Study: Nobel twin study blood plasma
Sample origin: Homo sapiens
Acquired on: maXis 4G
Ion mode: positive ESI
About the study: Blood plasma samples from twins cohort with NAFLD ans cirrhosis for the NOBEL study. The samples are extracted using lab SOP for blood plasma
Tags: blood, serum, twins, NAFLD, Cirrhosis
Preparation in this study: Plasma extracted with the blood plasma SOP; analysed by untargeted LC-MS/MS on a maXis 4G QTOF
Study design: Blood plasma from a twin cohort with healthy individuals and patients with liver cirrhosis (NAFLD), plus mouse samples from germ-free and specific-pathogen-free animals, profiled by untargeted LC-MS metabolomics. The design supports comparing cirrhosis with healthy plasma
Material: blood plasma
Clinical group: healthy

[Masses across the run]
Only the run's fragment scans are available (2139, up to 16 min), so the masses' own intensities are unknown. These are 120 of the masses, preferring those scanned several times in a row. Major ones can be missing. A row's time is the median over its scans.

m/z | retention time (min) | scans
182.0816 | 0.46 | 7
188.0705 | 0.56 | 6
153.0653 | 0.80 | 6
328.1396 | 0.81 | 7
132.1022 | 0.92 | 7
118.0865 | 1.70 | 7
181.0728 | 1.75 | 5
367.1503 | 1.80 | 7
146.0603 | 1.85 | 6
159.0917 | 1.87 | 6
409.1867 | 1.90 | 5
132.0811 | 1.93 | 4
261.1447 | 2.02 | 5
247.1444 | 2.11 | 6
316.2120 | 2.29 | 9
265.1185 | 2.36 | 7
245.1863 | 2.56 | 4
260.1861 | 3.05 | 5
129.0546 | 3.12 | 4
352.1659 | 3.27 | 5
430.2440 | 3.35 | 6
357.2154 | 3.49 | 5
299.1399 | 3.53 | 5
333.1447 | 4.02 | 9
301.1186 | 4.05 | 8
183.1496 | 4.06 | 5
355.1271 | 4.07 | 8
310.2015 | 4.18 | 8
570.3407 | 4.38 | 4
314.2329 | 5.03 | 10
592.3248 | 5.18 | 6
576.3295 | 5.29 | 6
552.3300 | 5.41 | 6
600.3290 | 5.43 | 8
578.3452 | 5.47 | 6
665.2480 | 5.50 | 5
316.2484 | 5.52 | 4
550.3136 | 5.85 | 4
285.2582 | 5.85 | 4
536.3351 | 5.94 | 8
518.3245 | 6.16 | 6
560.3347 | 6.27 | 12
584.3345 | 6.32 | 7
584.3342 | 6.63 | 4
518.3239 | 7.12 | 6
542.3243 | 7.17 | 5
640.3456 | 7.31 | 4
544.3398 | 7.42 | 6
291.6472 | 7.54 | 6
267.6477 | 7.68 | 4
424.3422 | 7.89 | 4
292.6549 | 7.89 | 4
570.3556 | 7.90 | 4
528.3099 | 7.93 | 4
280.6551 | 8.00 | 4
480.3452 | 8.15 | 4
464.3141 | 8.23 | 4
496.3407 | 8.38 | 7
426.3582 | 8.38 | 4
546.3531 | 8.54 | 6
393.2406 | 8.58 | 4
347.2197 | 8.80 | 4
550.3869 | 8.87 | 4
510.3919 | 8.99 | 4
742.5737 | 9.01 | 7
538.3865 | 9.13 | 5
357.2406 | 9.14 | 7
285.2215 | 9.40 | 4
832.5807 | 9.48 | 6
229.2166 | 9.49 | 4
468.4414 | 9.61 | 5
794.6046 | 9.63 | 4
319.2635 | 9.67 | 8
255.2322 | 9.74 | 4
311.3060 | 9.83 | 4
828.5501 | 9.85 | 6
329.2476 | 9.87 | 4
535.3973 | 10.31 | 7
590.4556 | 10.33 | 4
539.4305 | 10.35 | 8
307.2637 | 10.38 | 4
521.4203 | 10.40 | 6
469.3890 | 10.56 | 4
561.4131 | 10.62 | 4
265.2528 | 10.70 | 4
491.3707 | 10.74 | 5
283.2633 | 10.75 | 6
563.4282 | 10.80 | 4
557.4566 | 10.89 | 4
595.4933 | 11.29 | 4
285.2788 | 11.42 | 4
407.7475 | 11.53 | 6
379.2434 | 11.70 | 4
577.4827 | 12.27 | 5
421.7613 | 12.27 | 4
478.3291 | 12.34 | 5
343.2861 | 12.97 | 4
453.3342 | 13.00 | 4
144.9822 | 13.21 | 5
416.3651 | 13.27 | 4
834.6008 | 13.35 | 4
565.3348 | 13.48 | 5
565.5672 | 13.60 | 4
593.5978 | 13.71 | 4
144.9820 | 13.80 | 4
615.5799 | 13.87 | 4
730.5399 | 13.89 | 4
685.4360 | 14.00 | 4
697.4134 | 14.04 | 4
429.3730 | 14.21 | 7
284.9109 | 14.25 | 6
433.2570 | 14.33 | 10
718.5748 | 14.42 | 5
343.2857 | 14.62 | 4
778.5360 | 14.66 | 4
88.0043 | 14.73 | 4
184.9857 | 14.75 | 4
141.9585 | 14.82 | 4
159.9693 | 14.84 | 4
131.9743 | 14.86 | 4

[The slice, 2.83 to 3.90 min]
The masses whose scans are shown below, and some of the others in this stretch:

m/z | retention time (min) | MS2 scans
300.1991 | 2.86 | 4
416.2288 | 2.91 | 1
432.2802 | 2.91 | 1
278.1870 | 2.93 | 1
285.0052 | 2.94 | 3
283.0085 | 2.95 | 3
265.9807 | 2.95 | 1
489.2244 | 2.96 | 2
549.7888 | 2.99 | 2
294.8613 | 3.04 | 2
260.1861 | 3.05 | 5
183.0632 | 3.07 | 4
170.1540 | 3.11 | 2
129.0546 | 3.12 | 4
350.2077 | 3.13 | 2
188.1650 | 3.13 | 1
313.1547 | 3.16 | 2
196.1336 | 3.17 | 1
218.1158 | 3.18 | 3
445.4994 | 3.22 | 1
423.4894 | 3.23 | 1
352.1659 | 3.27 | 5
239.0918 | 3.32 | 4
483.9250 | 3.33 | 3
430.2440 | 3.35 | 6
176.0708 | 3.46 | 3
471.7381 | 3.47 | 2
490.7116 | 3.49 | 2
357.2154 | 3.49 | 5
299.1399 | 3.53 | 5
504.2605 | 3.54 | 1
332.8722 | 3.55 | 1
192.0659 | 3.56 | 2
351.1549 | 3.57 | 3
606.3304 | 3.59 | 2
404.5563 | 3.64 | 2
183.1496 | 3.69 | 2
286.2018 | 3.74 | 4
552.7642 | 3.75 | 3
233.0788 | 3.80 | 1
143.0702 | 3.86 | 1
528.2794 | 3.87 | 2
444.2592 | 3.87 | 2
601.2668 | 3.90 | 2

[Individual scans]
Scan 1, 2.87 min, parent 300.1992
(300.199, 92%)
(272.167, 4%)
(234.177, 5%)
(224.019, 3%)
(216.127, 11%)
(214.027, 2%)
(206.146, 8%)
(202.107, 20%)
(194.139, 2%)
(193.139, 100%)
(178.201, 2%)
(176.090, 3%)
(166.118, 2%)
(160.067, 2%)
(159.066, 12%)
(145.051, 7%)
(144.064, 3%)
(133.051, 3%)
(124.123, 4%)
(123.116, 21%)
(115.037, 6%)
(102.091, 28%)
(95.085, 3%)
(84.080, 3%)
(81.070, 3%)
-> By mass alone: 123.116 C9H15+, 102.091 C5H12NO+. Formula: undetermined. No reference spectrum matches.

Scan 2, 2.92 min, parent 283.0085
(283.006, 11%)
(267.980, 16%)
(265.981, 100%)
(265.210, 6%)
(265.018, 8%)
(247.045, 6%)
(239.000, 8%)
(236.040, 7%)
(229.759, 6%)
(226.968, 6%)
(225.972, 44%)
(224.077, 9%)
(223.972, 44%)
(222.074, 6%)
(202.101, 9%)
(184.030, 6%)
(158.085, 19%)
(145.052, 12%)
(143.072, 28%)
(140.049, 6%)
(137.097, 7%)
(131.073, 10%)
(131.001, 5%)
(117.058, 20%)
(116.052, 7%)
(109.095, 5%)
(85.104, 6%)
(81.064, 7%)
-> Best ion formula, uncertain: C11H12BrN2O2+.

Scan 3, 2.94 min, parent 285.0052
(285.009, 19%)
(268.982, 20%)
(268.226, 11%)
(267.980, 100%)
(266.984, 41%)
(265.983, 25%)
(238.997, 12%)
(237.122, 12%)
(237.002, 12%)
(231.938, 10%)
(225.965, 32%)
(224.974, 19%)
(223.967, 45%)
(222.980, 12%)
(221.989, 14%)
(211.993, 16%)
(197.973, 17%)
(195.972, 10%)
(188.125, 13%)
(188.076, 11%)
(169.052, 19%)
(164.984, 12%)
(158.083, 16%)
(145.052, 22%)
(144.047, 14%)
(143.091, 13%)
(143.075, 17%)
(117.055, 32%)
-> Neutral losses: CH4S to 237.002. Formula: undetermined. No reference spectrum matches.

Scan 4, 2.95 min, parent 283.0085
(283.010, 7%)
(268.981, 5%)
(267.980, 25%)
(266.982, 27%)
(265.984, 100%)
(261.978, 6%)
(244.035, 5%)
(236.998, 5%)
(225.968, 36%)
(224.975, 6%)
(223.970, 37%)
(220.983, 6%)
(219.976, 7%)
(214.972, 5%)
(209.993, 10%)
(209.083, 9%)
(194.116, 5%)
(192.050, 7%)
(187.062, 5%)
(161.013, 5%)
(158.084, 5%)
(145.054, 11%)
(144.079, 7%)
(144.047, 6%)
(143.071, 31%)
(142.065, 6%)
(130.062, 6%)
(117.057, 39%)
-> Best ion formula, uncertain: C11H12BrN2O2+. A better scan would help confirm this.

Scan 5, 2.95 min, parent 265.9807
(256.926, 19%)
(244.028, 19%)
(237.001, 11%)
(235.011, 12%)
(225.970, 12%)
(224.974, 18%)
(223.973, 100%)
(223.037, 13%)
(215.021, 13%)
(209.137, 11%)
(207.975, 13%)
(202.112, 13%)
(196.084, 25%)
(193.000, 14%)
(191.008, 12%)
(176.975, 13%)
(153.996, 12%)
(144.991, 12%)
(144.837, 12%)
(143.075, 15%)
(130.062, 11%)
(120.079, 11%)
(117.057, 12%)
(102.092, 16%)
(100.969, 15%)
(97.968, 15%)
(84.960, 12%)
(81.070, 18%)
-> Best ion formula, uncertain: C11H9BrNO2+. A better scan would help confirm this. Some main peaks are unassigned, so the spectrum may be mixed.

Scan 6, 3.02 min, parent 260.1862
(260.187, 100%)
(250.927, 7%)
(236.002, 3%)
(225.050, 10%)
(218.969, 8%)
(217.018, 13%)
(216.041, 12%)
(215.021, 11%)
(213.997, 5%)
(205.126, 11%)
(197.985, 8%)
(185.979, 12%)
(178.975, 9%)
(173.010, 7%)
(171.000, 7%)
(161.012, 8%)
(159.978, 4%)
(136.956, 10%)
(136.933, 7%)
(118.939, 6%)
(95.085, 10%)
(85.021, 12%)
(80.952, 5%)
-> Best ion formula, uncertain: C13H26NO4+. A better scan would help confirm this.

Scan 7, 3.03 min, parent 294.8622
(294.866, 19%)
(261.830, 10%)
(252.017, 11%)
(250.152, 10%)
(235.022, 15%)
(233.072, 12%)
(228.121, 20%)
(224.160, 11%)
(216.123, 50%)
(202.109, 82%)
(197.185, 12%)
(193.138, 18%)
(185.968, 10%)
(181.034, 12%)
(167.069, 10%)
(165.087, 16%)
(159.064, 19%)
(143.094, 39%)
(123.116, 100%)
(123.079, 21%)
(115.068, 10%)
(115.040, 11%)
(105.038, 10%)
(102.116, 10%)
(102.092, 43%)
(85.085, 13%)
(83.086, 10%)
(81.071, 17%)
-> By mass alone: 83.086 C6H11+, 81.071 C6H9+. Formula: undetermined. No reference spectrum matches.

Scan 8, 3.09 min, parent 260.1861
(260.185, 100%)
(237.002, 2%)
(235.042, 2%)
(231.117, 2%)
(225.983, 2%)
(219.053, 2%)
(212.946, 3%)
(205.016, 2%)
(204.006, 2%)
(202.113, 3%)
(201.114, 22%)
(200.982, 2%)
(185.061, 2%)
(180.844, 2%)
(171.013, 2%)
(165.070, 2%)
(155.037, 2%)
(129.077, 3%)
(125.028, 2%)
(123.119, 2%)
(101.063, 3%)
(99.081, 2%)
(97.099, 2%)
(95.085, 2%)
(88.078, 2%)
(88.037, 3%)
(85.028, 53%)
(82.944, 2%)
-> Ion formula C13H26NO4+; adduct and structure open.
Annotated peaks:
  85.028: C4H5O2+ (loss of C9H21NO2)
  260.185: C13H26NO4+ precursor

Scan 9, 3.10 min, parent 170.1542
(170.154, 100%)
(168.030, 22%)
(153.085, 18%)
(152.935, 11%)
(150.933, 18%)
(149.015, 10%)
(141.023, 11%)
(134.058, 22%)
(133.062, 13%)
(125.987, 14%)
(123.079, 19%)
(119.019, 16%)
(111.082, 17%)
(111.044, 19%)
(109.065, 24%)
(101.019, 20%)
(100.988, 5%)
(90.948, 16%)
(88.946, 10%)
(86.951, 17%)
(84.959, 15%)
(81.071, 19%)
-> Best ion formula, uncertain: C10H20NO+. Some main peaks are unassigned, so the spectrum may be mixed.

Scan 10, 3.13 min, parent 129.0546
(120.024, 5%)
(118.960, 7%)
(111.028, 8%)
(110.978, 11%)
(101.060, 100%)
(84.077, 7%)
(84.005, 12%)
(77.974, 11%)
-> Likely formula C6H8O3 ([M+H]+, ion C6H9O3+).
Possible structures for C6H8O3 [M+H]+ (probability):
  Furaneol, CC1=C(O)C(=O)C(C)O1: 25%
  2,5-dioxabicyclo[4.1.0]heptane-7-carbaldehyde, O=CC1C2OCCOC12: 5%
  not listed: 70%
Annotated peaks:
  101.060: C5H9O2+ (loss of CO)

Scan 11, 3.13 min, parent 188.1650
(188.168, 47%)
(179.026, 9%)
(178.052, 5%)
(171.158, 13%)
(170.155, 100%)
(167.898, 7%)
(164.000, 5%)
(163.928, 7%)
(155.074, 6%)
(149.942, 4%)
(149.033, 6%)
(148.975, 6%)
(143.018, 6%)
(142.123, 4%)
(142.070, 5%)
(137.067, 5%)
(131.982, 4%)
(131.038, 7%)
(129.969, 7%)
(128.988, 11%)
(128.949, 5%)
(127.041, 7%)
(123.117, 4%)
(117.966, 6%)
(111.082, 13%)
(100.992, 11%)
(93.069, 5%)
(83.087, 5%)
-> Likely formula C10H21NO2 ([M+H]+, ion C10H22NO2+).
Annotated peaks:
  142.123: C8H16NO+ (loss of C2H6O)
  170.155: C10H20NO+ (loss of H2O)

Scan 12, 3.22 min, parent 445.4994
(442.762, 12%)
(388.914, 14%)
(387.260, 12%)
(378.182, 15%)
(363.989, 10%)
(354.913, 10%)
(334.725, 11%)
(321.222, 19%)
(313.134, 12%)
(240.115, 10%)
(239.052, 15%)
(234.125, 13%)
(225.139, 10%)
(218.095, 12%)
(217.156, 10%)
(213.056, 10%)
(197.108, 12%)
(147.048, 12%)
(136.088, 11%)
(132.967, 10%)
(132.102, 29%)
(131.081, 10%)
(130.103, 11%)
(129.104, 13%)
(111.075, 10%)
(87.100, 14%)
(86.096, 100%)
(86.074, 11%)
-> By mass alone: 132.102 C6H14NO2+, 131.081 C5H11N2O2+, 86.096 C5H12N+. Formula: undetermined. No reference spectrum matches.

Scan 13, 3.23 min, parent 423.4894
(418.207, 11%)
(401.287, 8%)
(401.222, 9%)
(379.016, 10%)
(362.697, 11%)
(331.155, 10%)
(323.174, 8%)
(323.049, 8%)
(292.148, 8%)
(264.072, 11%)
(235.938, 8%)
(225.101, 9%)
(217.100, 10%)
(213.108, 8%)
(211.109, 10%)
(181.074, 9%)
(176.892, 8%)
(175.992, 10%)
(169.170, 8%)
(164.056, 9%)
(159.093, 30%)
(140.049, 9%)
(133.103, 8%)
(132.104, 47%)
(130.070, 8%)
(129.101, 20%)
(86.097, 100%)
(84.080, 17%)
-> By mass alone: 169.170 C10H21N2+, 86.097 C5H12N+, 84.080 C5H10N+. Formula: undetermined. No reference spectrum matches.

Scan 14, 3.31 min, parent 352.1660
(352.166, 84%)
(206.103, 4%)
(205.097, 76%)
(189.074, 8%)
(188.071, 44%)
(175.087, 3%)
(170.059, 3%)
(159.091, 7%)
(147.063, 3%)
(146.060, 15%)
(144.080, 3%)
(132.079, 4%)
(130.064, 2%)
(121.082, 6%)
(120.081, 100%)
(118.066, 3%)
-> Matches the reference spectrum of H-phe-trp-oh. Formula C20H21N3O3, ion [M+H]+, structure NC(Cc1ccccc1)C(=O)NC(Cc1c[nH]c2ccccc12)C(=O)O. Compound class: Organic acids and derivatives > Carboxylic acids and derivatives.
Annotated peaks:
  120.081: C8H10N+ phenylalanine immonium
  130.064: C9H8N+ indolylmethyl (quinolinium)
  146.060: C9H8NO+
  175.087: C10H11N2O+ (loss of C10H11NO2)
  188.071: C11H10NO2+ (loss of C9H12N2O)
  205.097: C11H13N2O2+ (loss of C9H9NO)
  352.166: C20H22N3O3+ precursor

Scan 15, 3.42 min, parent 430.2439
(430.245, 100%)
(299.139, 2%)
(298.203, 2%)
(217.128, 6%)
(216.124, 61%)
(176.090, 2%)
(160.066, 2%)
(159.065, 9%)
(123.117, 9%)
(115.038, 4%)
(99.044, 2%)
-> Likely formula C21H35NO8 ([M+H]+, ion C21H36NO8+). Class: Carboxylic acids and derivatives.
Possible structures for C21H35NO8 [M+H]+ (probability):
  COC(=O)CCC(=O)OCCN1C(C)(C)CC(OC(=O)CCC(=O)OC)CC1(C)C: 54%
  not listed: 46%
Annotated peaks:
  123.117: C9H15+
  159.065: C7H11O4+
  216.124: C10H18NO4+
  430.245: C21H36NO8+ precursor

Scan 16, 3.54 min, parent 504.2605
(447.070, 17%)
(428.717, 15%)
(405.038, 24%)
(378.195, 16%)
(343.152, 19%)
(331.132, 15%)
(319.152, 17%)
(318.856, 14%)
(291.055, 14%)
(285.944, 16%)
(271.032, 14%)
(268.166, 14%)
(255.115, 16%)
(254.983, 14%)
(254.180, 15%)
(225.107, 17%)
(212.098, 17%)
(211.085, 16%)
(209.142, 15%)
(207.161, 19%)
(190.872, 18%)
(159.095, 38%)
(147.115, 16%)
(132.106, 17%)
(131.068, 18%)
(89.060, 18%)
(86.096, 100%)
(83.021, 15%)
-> Best ion formula, uncertain: C28H34N5O4+.

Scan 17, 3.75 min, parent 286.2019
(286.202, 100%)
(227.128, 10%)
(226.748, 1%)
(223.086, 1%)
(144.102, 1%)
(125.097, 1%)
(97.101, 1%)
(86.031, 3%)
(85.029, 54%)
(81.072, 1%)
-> Level 3: CAR 8:1 | C15H27NO4 | [M+H]+.
Annotated peaks:
  85.029: C4H5O2+
  227.128: C12H19O4+ (loss of C3H9N)
  286.202: C15H28NO4+ precursor

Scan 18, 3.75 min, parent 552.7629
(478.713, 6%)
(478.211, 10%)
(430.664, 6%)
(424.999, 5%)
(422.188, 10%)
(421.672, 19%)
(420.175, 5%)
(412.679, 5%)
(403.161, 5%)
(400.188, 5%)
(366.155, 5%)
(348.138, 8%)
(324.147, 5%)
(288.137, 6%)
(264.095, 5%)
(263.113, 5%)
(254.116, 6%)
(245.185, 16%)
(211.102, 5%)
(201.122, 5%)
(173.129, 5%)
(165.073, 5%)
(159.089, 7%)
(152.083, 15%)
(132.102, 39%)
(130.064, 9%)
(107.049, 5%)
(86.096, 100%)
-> By mass alone: 132.102 C6H14NO2+, 130.064 C9H8N+, 86.096 C5H12N+. Formula: undetermined. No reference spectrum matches.

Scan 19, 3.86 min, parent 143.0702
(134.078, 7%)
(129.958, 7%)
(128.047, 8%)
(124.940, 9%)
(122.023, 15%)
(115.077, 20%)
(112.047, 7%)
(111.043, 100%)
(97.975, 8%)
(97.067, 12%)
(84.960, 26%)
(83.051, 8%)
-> Likely formula C7H10O3 ([M+H]+, ion C7H11O3+).

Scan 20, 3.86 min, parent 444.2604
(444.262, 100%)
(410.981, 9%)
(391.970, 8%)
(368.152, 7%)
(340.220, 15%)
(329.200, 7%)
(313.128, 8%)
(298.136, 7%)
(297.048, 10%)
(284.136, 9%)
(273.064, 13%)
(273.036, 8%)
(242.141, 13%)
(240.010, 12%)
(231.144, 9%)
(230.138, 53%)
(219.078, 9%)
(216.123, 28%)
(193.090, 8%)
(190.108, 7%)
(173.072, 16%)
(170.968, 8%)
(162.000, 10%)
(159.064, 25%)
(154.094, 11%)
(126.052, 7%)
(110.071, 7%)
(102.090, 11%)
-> By mass alone: 110.071 C5H8N3+. Formula: undetermined. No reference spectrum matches.

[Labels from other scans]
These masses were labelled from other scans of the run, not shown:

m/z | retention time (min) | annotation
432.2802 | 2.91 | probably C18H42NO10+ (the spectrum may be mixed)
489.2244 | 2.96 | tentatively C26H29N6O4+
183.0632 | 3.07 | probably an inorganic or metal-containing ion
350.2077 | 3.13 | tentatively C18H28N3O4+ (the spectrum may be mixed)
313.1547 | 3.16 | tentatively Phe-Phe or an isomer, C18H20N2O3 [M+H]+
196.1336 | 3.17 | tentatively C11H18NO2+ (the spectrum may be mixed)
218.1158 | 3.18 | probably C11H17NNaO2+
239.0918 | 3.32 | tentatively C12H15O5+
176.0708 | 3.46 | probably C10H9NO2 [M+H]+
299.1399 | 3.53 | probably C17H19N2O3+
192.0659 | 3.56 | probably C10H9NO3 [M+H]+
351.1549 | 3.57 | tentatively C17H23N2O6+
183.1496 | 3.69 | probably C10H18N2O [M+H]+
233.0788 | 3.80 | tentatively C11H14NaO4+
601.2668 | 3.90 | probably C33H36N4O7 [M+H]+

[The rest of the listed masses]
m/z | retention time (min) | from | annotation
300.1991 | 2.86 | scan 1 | no label
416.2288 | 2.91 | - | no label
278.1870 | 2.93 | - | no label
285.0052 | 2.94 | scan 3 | no label
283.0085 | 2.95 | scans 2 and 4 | tentatively C11H12BrN2O2+
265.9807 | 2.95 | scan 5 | tentatively C11H9BrNO2+ (the spectrum may be mixed)
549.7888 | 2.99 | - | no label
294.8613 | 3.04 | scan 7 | no label
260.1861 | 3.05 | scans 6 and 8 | tentatively C13H26NO4+
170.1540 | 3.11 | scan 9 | tentatively C10H20NO+ (the spectrum may be mixed)
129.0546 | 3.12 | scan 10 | probably C6H8O3 [M+H]+
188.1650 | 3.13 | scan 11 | probably C10H21NO2 [M+H]+
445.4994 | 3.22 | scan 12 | no label
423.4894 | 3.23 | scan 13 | no label
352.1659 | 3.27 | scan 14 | putatively H-phe-trp-oh, C20H21N3O3 [M+H]+
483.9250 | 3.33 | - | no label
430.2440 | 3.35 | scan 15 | probably C21H35NO8 [M+H]+
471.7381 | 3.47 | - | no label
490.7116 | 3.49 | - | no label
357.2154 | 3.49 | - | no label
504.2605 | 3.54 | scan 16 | tentatively C28H34N5O4+
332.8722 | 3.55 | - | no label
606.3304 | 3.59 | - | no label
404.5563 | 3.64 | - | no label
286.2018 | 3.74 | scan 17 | CAR 8:1, C15H27NO4 [M+H]+
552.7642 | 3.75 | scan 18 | no label
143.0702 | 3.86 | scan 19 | probably C7H10O3 [M+H]+
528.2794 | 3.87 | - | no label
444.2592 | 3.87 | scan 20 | no label